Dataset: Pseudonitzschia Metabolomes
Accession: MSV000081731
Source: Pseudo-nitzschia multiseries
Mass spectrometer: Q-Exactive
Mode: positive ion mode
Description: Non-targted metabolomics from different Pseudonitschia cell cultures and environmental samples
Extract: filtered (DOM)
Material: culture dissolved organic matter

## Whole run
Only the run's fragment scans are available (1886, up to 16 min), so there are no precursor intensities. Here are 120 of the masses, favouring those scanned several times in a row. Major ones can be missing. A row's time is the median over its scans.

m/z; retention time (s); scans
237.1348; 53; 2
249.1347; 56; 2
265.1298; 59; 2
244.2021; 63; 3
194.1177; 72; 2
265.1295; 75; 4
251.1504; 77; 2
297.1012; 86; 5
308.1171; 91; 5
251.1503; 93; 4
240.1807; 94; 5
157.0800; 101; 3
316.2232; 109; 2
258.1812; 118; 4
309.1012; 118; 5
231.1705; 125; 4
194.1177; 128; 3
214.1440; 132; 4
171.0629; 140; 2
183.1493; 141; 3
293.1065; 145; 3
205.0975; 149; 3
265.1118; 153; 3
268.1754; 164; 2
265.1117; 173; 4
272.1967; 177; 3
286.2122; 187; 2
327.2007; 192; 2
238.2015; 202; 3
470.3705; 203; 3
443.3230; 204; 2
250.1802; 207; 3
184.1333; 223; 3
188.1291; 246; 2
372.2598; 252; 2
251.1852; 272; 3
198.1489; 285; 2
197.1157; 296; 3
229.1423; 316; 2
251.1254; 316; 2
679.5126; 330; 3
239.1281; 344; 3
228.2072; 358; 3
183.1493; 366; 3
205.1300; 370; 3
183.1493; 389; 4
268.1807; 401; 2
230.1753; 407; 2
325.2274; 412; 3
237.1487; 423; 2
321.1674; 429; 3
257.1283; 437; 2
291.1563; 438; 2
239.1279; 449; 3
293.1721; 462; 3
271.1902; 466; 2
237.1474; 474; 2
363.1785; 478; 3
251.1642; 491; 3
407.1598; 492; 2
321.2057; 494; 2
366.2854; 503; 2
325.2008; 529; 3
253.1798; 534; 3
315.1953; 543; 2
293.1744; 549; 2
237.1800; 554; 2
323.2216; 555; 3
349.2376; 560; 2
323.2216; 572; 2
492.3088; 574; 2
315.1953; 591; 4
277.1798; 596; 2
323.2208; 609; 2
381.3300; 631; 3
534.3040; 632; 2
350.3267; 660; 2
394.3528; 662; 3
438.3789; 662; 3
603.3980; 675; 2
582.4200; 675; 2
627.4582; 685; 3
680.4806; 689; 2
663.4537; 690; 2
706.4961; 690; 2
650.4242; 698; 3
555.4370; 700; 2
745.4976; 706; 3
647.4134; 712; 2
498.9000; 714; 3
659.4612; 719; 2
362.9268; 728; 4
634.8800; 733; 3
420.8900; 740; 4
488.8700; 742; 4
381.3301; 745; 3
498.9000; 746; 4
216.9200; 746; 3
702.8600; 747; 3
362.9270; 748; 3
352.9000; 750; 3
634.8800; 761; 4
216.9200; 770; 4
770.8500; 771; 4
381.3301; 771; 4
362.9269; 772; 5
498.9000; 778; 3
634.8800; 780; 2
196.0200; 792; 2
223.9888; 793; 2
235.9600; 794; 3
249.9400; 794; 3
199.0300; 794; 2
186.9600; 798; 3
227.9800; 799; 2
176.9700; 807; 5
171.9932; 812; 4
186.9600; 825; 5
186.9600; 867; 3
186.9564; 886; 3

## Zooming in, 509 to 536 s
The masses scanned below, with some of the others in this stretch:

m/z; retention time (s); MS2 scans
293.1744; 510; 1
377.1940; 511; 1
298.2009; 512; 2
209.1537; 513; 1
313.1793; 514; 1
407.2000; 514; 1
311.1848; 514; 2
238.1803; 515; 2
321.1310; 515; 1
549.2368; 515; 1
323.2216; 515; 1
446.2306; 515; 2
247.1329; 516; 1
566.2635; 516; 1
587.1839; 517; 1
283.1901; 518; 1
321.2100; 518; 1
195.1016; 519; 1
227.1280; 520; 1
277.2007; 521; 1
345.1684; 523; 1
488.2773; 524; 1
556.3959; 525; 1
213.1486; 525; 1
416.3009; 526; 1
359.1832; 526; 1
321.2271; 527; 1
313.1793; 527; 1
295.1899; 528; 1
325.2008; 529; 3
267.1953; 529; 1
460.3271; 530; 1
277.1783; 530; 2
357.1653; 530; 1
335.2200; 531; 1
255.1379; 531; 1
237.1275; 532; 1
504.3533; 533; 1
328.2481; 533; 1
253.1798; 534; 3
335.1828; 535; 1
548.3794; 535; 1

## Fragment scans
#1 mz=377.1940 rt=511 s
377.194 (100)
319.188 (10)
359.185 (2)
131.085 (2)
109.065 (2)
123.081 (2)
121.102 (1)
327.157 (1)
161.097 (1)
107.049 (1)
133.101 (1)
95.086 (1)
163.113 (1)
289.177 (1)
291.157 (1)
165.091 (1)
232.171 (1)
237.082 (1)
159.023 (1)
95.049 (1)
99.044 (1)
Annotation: Tentative composition C19H30NaO6+.
Fragment ions: m/z 377.194 precursor; m/z 319.188 C17H28NaO4+; m/z 291.157 C15H24NaO4+; m/z 289.177 C16H26NaO3+; m/z 165.091 C10H13O2+; m/z 163.113 C11H15O+; m/z 161.097 C11H13O+; m/z 133.101 C10H13+; m/z 131.085 C10H11+; m/z 123.081 C8H11O+; m/z 121.102 C9H13+; m/z 109.065 C7H9O+; m/z 107.049 C7H7O+; m/z 99.044 C5H7O2+; m/z 95.086 C7H11+; m/z 95.049 C6H7O+

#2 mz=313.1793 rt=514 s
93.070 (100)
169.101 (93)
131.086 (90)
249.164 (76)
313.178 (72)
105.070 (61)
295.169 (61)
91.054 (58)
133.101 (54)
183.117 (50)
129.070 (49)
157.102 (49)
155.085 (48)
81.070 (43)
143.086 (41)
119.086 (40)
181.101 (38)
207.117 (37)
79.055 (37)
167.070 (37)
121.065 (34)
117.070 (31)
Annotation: The ion is C20H25O3+.
Fragment ions: m/z 313.178 precursor; m/z 295.169 C20H23O2+; m/z 249.164 C19H21+; m/z 207.117 C16H15+; m/z 183.117 C14H15+; m/z 181.101 C14H13+; m/z 169.101 C13H13+; m/z 167.070 C9H11O3+; m/z 157.102 C12H13+; m/z 155.085 C12H11+; m/z 143.086 C11H11+; m/z 133.101 C10H13+; m/z 131.086 C10H11+; m/z 129.070 C10H9+; m/z 121.065 C8H9O+; m/z 119.086 C9H11+; m/z 117.070 C9H9+; m/z 105.070 C8H9+; m/z 93.070 C7H9+; m/z 91.054 C7H7+; m/z 81.070 C6H9+; m/z 79.055 C6H7+

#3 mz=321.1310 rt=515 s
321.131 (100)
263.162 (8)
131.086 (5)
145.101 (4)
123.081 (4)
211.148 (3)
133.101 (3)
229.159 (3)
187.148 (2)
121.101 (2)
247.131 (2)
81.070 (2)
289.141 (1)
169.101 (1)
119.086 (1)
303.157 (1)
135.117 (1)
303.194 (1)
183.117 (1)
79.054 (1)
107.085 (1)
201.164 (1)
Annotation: Tentative composition C15H22NaO6+.
Fragment ions: m/z 321.131 precursor; m/z 247.131 C13H20NaO3+; m/z 183.117 C14H15+; m/z 169.101 C13H13+; m/z 145.101 C11H13+; m/z 135.117 C10H15+; m/z 133.101 C10H13+; m/z 131.086 C10H11+; m/z 123.081 C8H11O+; m/z 121.101 C9H13+; m/z 119.086 C9H11+; m/z 107.085 C8H11+; m/z 81.070 C6H9+; m/z 79.054 C6H7+

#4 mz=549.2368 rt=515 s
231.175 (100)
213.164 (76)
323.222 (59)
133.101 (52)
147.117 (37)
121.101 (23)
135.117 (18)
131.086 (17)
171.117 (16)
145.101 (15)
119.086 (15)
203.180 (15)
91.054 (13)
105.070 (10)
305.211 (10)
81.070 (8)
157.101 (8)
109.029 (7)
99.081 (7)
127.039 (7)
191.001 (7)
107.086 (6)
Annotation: A weak lead: SQMG 16:4, C25H40O11S, [M+H]+.
Fragment ions: m/z 323.222 C19H31O4+; m/z 305.211 C19H29O3+; m/z 231.175 C16H23O+; m/z 213.164 C16H21+; m/z 203.180 C15H23+; m/z 191.001 C6H7O5S+; m/z 171.117 C13H15+; m/z 157.101 C12H13+; m/z 147.117 C11H15+; m/z 145.101 C11H13+; m/z 135.117 C10H15+; m/z 133.101 C10H13+; m/z 131.086 C10H11+; m/z 127.039 C6H7O3+; m/z 121.101 C9H13+; m/z 119.086 C9H11+; m/z 109.029 C6H5O2+; m/z 107.086 C8H11+; m/z 105.070 C8H9+; m/z 99.081 C6H11O+; m/z 91.054 C7H7+; m/z 81.070 C6H9+

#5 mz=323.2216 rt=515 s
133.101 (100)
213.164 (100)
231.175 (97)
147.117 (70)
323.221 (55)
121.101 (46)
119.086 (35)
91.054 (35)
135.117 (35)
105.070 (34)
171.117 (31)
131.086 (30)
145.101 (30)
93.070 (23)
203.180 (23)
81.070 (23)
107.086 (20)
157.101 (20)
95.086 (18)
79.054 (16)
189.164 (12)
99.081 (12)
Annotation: The ion is C19H31O4+.
Fragment ions: m/z 323.221 precursor; m/z 231.175 C16H23O+; m/z 213.164 C16H21+; m/z 203.180 C15H23+; m/z 189.164 C14H21+; m/z 171.117 C13H15+; m/z 157.101 C12H13+; m/z 147.117 C11H15+; m/z 145.101 C11H13+; m/z 135.117 C10H15+; m/z 133.101 C10H13+; m/z 131.086 C10H11+; m/z 121.101 C9H13+; m/z 119.086 C9H11+; m/z 107.086 C8H11+; m/z 105.070 C8H9+; m/z 99.081 C6H11O+; m/z 95.086 C7H11+; m/z 93.070 C7H9+; m/z 91.054 C7H7+; m/z 81.070 C6H9+; m/z 79.054 C6H7+

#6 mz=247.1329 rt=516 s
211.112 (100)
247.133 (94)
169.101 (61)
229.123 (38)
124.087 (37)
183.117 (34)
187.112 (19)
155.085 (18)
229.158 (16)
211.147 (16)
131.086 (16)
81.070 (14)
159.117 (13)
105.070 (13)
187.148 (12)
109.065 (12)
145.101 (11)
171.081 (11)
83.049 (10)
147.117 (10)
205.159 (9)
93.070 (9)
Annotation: The ion is C15H19O3+.
Fragment ions: m/z 247.133 precursor; m/z 229.123 C15H17O2+; m/z 211.112 C15H15O+; m/z 187.112 C13H15O+; m/z 183.117 C14H15+; m/z 171.081 C12H11O+; m/z 169.101 C13H13+; m/z 159.117 C12H15+; m/z 155.085 C12H11+; m/z 147.117 C11H15+; m/z 145.101 C11H13+; m/z 131.086 C10H11+; m/z 109.065 C7H9O+; m/z 105.070 C8H9+; m/z 93.070 C7H9+; m/z 83.049 C5H7O+; m/z 81.070 C6H9+

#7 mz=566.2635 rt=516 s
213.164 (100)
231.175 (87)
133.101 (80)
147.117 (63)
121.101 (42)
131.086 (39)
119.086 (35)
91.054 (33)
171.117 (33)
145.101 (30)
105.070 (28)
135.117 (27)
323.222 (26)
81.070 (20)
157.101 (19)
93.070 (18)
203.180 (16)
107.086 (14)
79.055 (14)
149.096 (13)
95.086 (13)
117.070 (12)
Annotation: Elutes with scan 4, and the two masses fit one molecule, C25H40O11S, as [M+H]+ there and [M+NH4]+ here. A weak lead: SQMG 16:4, C25H40O11S, [M+NH4]+.
Fragment ions: m/z 323.222 C19H31O4+; m/z 231.175 C16H23O+; m/z 213.164 C16H21+; m/z 203.180 C15H23+; m/z 171.117 C13H15+; m/z 157.101 C12H13+; m/z 149.096 C10H13O+; m/z 147.117 C11H15+; m/z 145.101 C11H13+; m/z 135.117 C10H15+; m/z 133.101 C10H13+; m/z 131.086 C10H11+; m/z 121.101 C9H13+; m/z 119.086 C9H11+; m/z 117.070 C9H9+; m/z 107.086 C8H11+; m/z 105.070 C8H9+; m/z 95.086 C7H11+; m/z 93.070 C7H9+; m/z 91.054 C7H7+; m/z 81.070 C6H9+; m/z 79.055 C6H7+

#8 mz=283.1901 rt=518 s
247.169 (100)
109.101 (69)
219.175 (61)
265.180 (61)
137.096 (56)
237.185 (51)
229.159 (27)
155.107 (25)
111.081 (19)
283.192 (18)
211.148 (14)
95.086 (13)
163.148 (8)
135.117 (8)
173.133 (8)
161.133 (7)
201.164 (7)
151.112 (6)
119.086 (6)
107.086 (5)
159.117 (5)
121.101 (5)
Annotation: The ion is C16H27O4+.
Fragment ions: m/z 283.192 precursor; m/z 265.180 C16H25O3+; m/z 247.169 C16H23O2+; m/z 237.185 C15H25O2+; m/z 229.159 C16H21O+; m/z 219.175 C15H23O+; m/z 211.148 C16H19+; m/z 201.164 C15H21+; m/z 173.133 C13H17+; m/z 163.148 C12H19+; m/z 161.133 C12H17+; m/z 155.107 C9H15O2+; m/z 151.112 C10H15O+; m/z 137.096 C9H13O+; m/z 135.117 C10H15+; m/z 121.101 C9H13+; m/z 119.086 C9H11+; m/z 111.081 C7H11O+; m/z 109.101 C8H13+; m/z 107.086 C8H11+; m/z 95.086 C7H11+

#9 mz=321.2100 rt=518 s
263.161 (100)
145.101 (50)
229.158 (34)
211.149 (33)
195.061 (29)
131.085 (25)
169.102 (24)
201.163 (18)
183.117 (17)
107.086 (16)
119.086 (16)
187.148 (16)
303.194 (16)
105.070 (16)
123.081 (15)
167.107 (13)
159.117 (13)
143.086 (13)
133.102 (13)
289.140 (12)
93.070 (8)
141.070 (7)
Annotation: Fragments with one fitting formula: 159.117 C12H15+, 145.101 C11H13+, 143.086 C11H11+, 133.102 C10H13+, 131.085 C10H11+, 119.086 C9H11+, 107.086 C8H11+, 105.070 C8H9+, 93.070 C7H9+.

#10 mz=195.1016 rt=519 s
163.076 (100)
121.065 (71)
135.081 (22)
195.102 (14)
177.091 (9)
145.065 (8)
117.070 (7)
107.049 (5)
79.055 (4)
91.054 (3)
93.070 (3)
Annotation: The ion is C11H15O3+.
Fragment ions: m/z 195.102 precursor; m/z 177.091 C11H13O2+; m/z 163.076 C10H11O2+; m/z 145.065 C10H9O+; m/z 135.081 C9H11O+; m/z 121.065 C8H9O+; m/z 117.070 C9H9+; m/z 107.049 C7H7O+

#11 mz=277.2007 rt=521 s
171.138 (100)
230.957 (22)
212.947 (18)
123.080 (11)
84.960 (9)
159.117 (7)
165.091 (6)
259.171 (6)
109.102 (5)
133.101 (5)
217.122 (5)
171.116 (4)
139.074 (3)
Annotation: C14H29O5+; most likely C14H28O5 as [M+H]+. No structure assigned. A better scan would help confirm this.
Fragment ions: m/z 171.138 C10H19O2+; m/z 159.117 C12H15+; m/z 133.101 C10H13+; m/z 123.080 C8H11O+; m/z 109.102 C8H13+
Chance of each structure for C14H28O5 [M+H]+: 0.16 2-[2-(2-hydroxyethoxy)ethoxy]ethyl octanoate, CCCCCCCC(=O)OCCOCCOCCO; 0.84 none of these

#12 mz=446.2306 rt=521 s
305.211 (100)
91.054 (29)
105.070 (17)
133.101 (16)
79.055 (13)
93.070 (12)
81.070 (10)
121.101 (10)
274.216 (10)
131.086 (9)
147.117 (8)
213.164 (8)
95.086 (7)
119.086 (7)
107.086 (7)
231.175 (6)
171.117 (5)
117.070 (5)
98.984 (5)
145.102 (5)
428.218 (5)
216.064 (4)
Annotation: [M+H]+ of LPE 16:4, C21H36NO7P (rule-based lipid annotation).
Fragment ions: m/z 305.211 C19H29O3+; m/z 274.216 C18H28NO+; m/z 231.175 C16H23O+; m/z 216.064 C5H15NO6P+; m/z 213.164 C16H21+; m/z 171.117 C13H15+; m/z 147.117 C11H15+; m/z 145.102 C11H13+; m/z 133.101 C10H13+; m/z 131.086 C10H11+; m/z 121.101 C9H13+; m/z 119.086 C9H11+; m/z 117.070 C9H9+; m/z 107.086 C8H11+; m/z 105.070 C8H9+; m/z 98.984 H4O4P+; m/z 95.086 C7H11+; m/z 93.070 C7H9+; m/z 91.054 C7H7+; m/z 81.070 C6H9+; m/z 79.055 C6H7+

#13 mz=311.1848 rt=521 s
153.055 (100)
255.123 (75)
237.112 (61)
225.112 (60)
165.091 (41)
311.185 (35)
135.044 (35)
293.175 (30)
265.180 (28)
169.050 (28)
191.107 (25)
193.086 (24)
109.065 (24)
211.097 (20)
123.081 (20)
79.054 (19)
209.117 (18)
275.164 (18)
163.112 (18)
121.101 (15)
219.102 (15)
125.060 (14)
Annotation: The ion is C17H27O5+.
Fragment ions: m/z 311.185 precursor; m/z 293.175 C17H25O4+; m/z 275.164 C17H23O3+; m/z 265.180 C16H25O3+; m/z 255.123 C13H19O5+; m/z 237.112 C13H17O4+; m/z 225.112 C12H17O4+; m/z 211.097 C11H15O4+; m/z 209.117 C12H17O3+; m/z 193.086 C11H13O3+; m/z 191.107 C12H15O2+; m/z 169.050 C8H9O4+; m/z 165.091 C10H13O2+; m/z 163.112 C11H15O+; m/z 153.055 C8H9O3+; m/z 135.044 C8H7O2+; m/z 125.060 C7H9O2+; m/z 123.081 C8H11O+; m/z 121.101 C9H13+; m/z 109.065 C7H9O+; m/z 79.054 C6H7+

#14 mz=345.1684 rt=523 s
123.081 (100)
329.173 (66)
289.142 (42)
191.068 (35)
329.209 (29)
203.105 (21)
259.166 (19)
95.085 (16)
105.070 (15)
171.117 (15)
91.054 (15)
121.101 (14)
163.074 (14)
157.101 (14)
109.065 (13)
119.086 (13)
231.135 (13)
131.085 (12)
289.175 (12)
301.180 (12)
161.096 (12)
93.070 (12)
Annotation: Tentative composition C20H25O5+. A better scan would help confirm this.
Fragment ions: m/z 301.180 C19H25O3+; m/z 171.117 C13H15+; m/z 161.096 C11H13O+; m/z 157.101 C12H13+; m/z 131.085 C10H11+; m/z 123.081 C8H11O+; m/z 121.101 C9H13+; m/z 119.086 C9H11+; m/z 109.065 C7H9O+; m/z 105.070 C8H9+; m/z 95.085 C7H11+; m/z 93.070 C7H9+; m/z 91.054 C7H7+

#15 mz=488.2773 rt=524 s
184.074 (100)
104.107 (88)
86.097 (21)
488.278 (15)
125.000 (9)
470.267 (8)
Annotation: Fragments are those of a lysophosphatidylcholine. Mass fits LPC 16:4, C24H42NO7P, as [M+H]+. The chain is known only by its carbons and double bonds.
Fragment ions: m/z 488.278 precursor; m/z 470.267 C24H41NO6P+; m/z 184.074 C5H15NO4P+; m/z 125.000 C2H6O4P+; m/z 104.107 C5H14NO+; m/z 86.097 C5H12N+

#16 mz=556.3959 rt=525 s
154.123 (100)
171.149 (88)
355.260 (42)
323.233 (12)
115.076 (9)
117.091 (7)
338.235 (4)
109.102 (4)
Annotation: Candidate ion formulas, none certain: C29H54N3O7+, score 0.56. Under C29H54N3O7+: fragments: 355.260 C19H35N2O4+, 323.233 C18H31N2O3+, 171.149 C9H19N2O+, 154.123 C9H16NO+, 117.091 C6H13O2+, 115.076 C6H11O2+.

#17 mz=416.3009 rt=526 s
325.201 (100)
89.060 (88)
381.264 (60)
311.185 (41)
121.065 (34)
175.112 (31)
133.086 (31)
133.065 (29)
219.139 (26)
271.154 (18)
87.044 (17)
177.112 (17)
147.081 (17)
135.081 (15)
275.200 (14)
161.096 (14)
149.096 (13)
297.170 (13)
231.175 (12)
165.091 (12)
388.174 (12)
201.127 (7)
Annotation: C22H42NO6+; most likely C22H38O6 as [M+NH4]+. No structure assigned.
Fragment ions: m/z 381.264 C22H37O5+; m/z 271.154 C14H23O5+; m/z 219.139 C14H19O2+; m/z 201.127 C14H17O+; m/z 175.112 C12H15O+; m/z 165.091 C10H13O2+; m/z 161.096 C11H13O+; m/z 149.096 C10H13O+; m/z 147.081 C10H11O+; m/z 135.081 C9H11O+; m/z 133.065 C9H9O+; m/z 121.065 C8H9O+; m/z 87.044 C4H7O2+

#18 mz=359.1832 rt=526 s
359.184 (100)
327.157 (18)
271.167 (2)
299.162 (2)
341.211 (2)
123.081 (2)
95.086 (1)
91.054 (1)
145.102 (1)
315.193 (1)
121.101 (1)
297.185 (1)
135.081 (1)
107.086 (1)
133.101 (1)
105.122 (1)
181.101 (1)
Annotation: C16H32KO6+; most likely C16H32O6 as [M+K]+. No structure assigned. Class: Fatty Acyls. This ion alone may not settle the call.
Fragment ions: m/z 359.184 precursor; m/z 327.157 C15H28KO5+; m/z 315.193 C15H32KO4+; m/z 299.162 C14H28KO4+; m/z 271.167 C13H28KO3+; m/z 145.102 C11H13+; m/z 135.081 C9H11O+; m/z 133.101 C10H13+; m/z 123.081 C8H11O+; m/z 121.101 C9H13+; m/z 107.086 C8H11+; m/z 95.086 C7H11+; m/z 91.054 C7H7+

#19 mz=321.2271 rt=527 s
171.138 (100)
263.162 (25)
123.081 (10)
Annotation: Appears at about the same time as scan 18, and the two masses fit one molecule, C16H32O6, as [M+K]+ there and [M+H]+ here. That would make the ion C16H33O6+.
Fragment ions: m/z 171.138 C10H19O2+; m/z 123.081 C8H11O+
Chance of each structure for C16H32O6 [M+H]+: 0.24 2-[2-[2-(2-hydroxyethoxy)ethoxy]ethoxy]ethyl octanoate, CCCCCCCC(=O)OCCOCCOCCOCCO; 0.76 none of these

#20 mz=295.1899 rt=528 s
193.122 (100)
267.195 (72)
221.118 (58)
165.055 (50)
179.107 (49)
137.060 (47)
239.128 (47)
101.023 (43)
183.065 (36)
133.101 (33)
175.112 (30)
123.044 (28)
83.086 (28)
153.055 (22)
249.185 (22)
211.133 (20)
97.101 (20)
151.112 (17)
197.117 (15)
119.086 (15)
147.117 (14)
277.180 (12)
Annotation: The ion is C17H27O4+.
Fragment ions: m/z 277.180 C17H25O3+; m/z 267.195 C16H27O3+; m/z 249.185 C16H25O2+; m/z 239.128 C13H19O4+; m/z 221.118 C13H17O3+; m/z 211.133 C12H19O3+; m/z 197.117 C11H17O3+; m/z 193.122 C12H17O2+; m/z 183.065 C9H11O4+; m/z 179.107 C11H15O2+; m/z 175.112 C12H15O+; m/z 165.055 C9H9O3+; m/z 153.055 C8H9O3+; m/z 151.112 C10H15O+; m/z 147.117 C11H15+; m/z 137.060 C8H9O2+; m/z 133.101 C10H13+; m/z 123.044 C7H7O2+; m/z 119.086 C9H11+; m/z 101.023 C4H5O3+; m/z 97.101 C7H13+; m/z 83.086 C6H11+

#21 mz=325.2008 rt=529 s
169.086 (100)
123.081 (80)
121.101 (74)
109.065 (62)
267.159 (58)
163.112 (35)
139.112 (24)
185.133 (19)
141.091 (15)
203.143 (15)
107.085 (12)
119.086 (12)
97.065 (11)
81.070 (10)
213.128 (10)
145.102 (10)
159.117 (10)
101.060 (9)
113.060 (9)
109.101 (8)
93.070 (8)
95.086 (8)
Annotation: The ion is C18H29O5+.
Fragment ions: m/z 267.159 C15H23O4+; m/z 213.128 C15H17O+; m/z 203.143 C14H19O+; m/z 169.086 C9H13O3+; m/z 163.112 C11H15O+; m/z 159.117 C12H15+; m/z 145.102 C11H13+; m/z 141.091 C8H13O2+; m/z 139.112 C9H15O+; m/z 123.081 C8H11O+; m/z 121.101 C9H13+; m/z 119.086 C9H11+; m/z 113.060 C6H9O2+; m/z 109.101 C8H13+; m/z 109.065 C7H9O+; m/z 107.085 C8H11+; m/z 101.060 C5H9O2+; m/z 97.065 C6H9O+; m/z 95.086 C7H11+; m/z 93.070 C7H9+; m/z 81.070 C6H9+

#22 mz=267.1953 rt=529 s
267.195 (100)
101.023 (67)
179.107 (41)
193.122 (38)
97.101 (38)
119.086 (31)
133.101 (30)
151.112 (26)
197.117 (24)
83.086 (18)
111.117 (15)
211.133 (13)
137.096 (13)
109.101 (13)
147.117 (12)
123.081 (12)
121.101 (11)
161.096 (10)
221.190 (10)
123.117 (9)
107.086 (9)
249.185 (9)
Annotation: The ion is C16H27O3+.
Fragment ions: m/z 267.195 precursor; m/z 249.185 C16H25O2+; m/z 221.190 C15H25O+; m/z 211.133 C12H19O3+; m/z 197.117 C11H17O3+; m/z 193.122 C12H17O2+; m/z 179.107 C11H15O2+; m/z 151.112 C10H15O+; m/z 147.117 C11H15+; m/z 137.096 C9H13O+; m/z 133.101 C10H13+; m/z 123.117 C9H15+; m/z 123.081 C8H11O+; m/z 121.101 C9H13+; m/z 119.086 C9H11+; m/z 111.117 C8H15+; m/z 109.101 C8H13+; m/z 107.086 C8H11+; m/z 101.023 C4H5O3+; m/z 97.101 C7H13+; m/z 83.086 C6H11+

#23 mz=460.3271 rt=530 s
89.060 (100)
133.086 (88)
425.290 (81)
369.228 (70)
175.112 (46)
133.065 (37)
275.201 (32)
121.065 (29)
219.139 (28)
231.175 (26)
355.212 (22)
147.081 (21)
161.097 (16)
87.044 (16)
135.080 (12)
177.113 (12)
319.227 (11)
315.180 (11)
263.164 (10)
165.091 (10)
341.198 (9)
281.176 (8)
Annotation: C24H46NO7+; most likely C24H42O7 as [M+NH4]+. No structure assigned. Class: Benzene and substituted derivatives.
Fragment ions: m/z 425.290 C24H41O6+; m/z 315.180 C16H27O6+; m/z 231.175 C16H23O+; m/z 219.139 C14H19O2+; m/z 175.112 C12H15O+; m/z 165.091 C10H13O2+; m/z 161.097 C11H13O+; m/z 147.081 C10H11O+; m/z 135.080 C9H11O+; m/z 133.065 C9H9O+; m/z 121.065 C8H9O+; m/z 87.044 C4H7O2+

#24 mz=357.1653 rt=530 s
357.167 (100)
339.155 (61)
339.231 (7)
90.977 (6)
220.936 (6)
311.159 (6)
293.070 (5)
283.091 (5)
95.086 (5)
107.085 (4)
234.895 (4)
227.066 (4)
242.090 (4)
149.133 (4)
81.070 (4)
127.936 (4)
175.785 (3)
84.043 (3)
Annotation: Candidate ion formulas, none certain: C16H25N2O7+, score 0.87. Top candidate: [M+H]+ of C16H24N2O7. Under C16H25N2O7+: peaks explained: 339.155 C16H23N2O6+, 227.066 C9H11N2O5+, 149.133 C11H17+, 107.085 C8H11+, 95.086 C7H11+, 81.070 C6H9+. Precursor loses H2O to 339.155.

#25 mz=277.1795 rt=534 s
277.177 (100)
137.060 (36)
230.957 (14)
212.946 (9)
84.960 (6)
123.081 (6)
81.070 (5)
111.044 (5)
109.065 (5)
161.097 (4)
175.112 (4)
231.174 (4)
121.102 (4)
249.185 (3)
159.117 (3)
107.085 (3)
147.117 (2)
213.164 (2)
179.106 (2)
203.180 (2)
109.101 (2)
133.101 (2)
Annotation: Precursor loses CH2O2 to 231.174. Fragments with one fitting formula: 159.117 C12H15+, 147.117 C11H15+, 137.060 C8H9O2+, 133.101 C10H13+, 123.081 C8H11O+, 121.102 C9H13+, 111.044 C6H7O2+, 109.101 C8H13+, 109.065 C7H9O+, 107.085 C8H11+, 81.070 C6H9+.

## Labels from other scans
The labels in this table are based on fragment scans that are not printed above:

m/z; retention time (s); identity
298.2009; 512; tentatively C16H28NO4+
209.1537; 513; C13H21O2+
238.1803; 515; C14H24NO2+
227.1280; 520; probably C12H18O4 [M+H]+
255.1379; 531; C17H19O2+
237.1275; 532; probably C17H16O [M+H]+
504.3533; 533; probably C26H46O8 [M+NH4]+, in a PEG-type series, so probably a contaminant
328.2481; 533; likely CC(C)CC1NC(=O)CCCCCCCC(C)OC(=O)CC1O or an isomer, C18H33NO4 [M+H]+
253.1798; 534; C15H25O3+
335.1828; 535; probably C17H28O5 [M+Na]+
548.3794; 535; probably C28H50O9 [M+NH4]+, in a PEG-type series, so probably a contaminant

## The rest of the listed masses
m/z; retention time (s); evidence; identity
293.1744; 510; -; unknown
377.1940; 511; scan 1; tentatively C19H30NaO6+
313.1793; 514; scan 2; C20H25O3+
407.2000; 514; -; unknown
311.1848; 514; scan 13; C17H27O5+
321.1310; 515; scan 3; tentatively C15H22NaO6+
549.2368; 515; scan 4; tentatively SQMG 16:4, C25H40O11S [M+H]+
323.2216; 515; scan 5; C19H31O4+
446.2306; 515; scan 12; LPE 16:4, C21H36NO7P [M+H]+
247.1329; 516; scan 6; C15H19O3+
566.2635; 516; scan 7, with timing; probably [M+NH4]+ of the molecule that gives 549.2368 (tentatively SQMG 16:4)
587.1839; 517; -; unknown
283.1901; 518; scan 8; C16H27O4+
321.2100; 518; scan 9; unknown
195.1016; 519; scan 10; C11H15O3+
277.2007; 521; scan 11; probably C14H28O5 [M+H]+
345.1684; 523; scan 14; tentatively C20H25O5+
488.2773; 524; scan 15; LPC 16:4, C24H42NO7P [M+H]+
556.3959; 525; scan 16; unknown
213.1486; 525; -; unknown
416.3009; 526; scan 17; probably C22H38O6 [M+NH4]+, in a PEG-type series, so probably a contaminant
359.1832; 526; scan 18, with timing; probably [M+K]+ of the molecule that gives 321.2271 (C16H32O6)
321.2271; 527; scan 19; probably C16H32O6 [M+H]+
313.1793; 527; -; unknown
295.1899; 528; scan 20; C17H27O4+
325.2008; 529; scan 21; C18H29O5+
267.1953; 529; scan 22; C16H27O3+
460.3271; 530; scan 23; probably C24H42O7 [M+NH4]+, in a PEG-type series, so probably a contaminant
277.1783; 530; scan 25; unknown
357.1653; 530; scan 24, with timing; probably [M+2Na-H]+ of the molecule that gives 335.1828 (C17H28O5)
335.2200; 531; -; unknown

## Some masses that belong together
- At 515 s, 2 masses probably come from one molecule, tentatively SQMG 16:4 (C25H40O11S): 549.2368 [M+H]+ and 566.2635 [M+NH4]+.
- At 527 s, 2 masses probably come from one molecule, C16H32O6: 321.2271 [M+H]+ and 359.1832 [M+K]+.
- At 535 s, 2 masses probably come from one molecule, C17H28O5: 335.1828 [M+Na]+ and 357.1653 [M+2Na-H]+.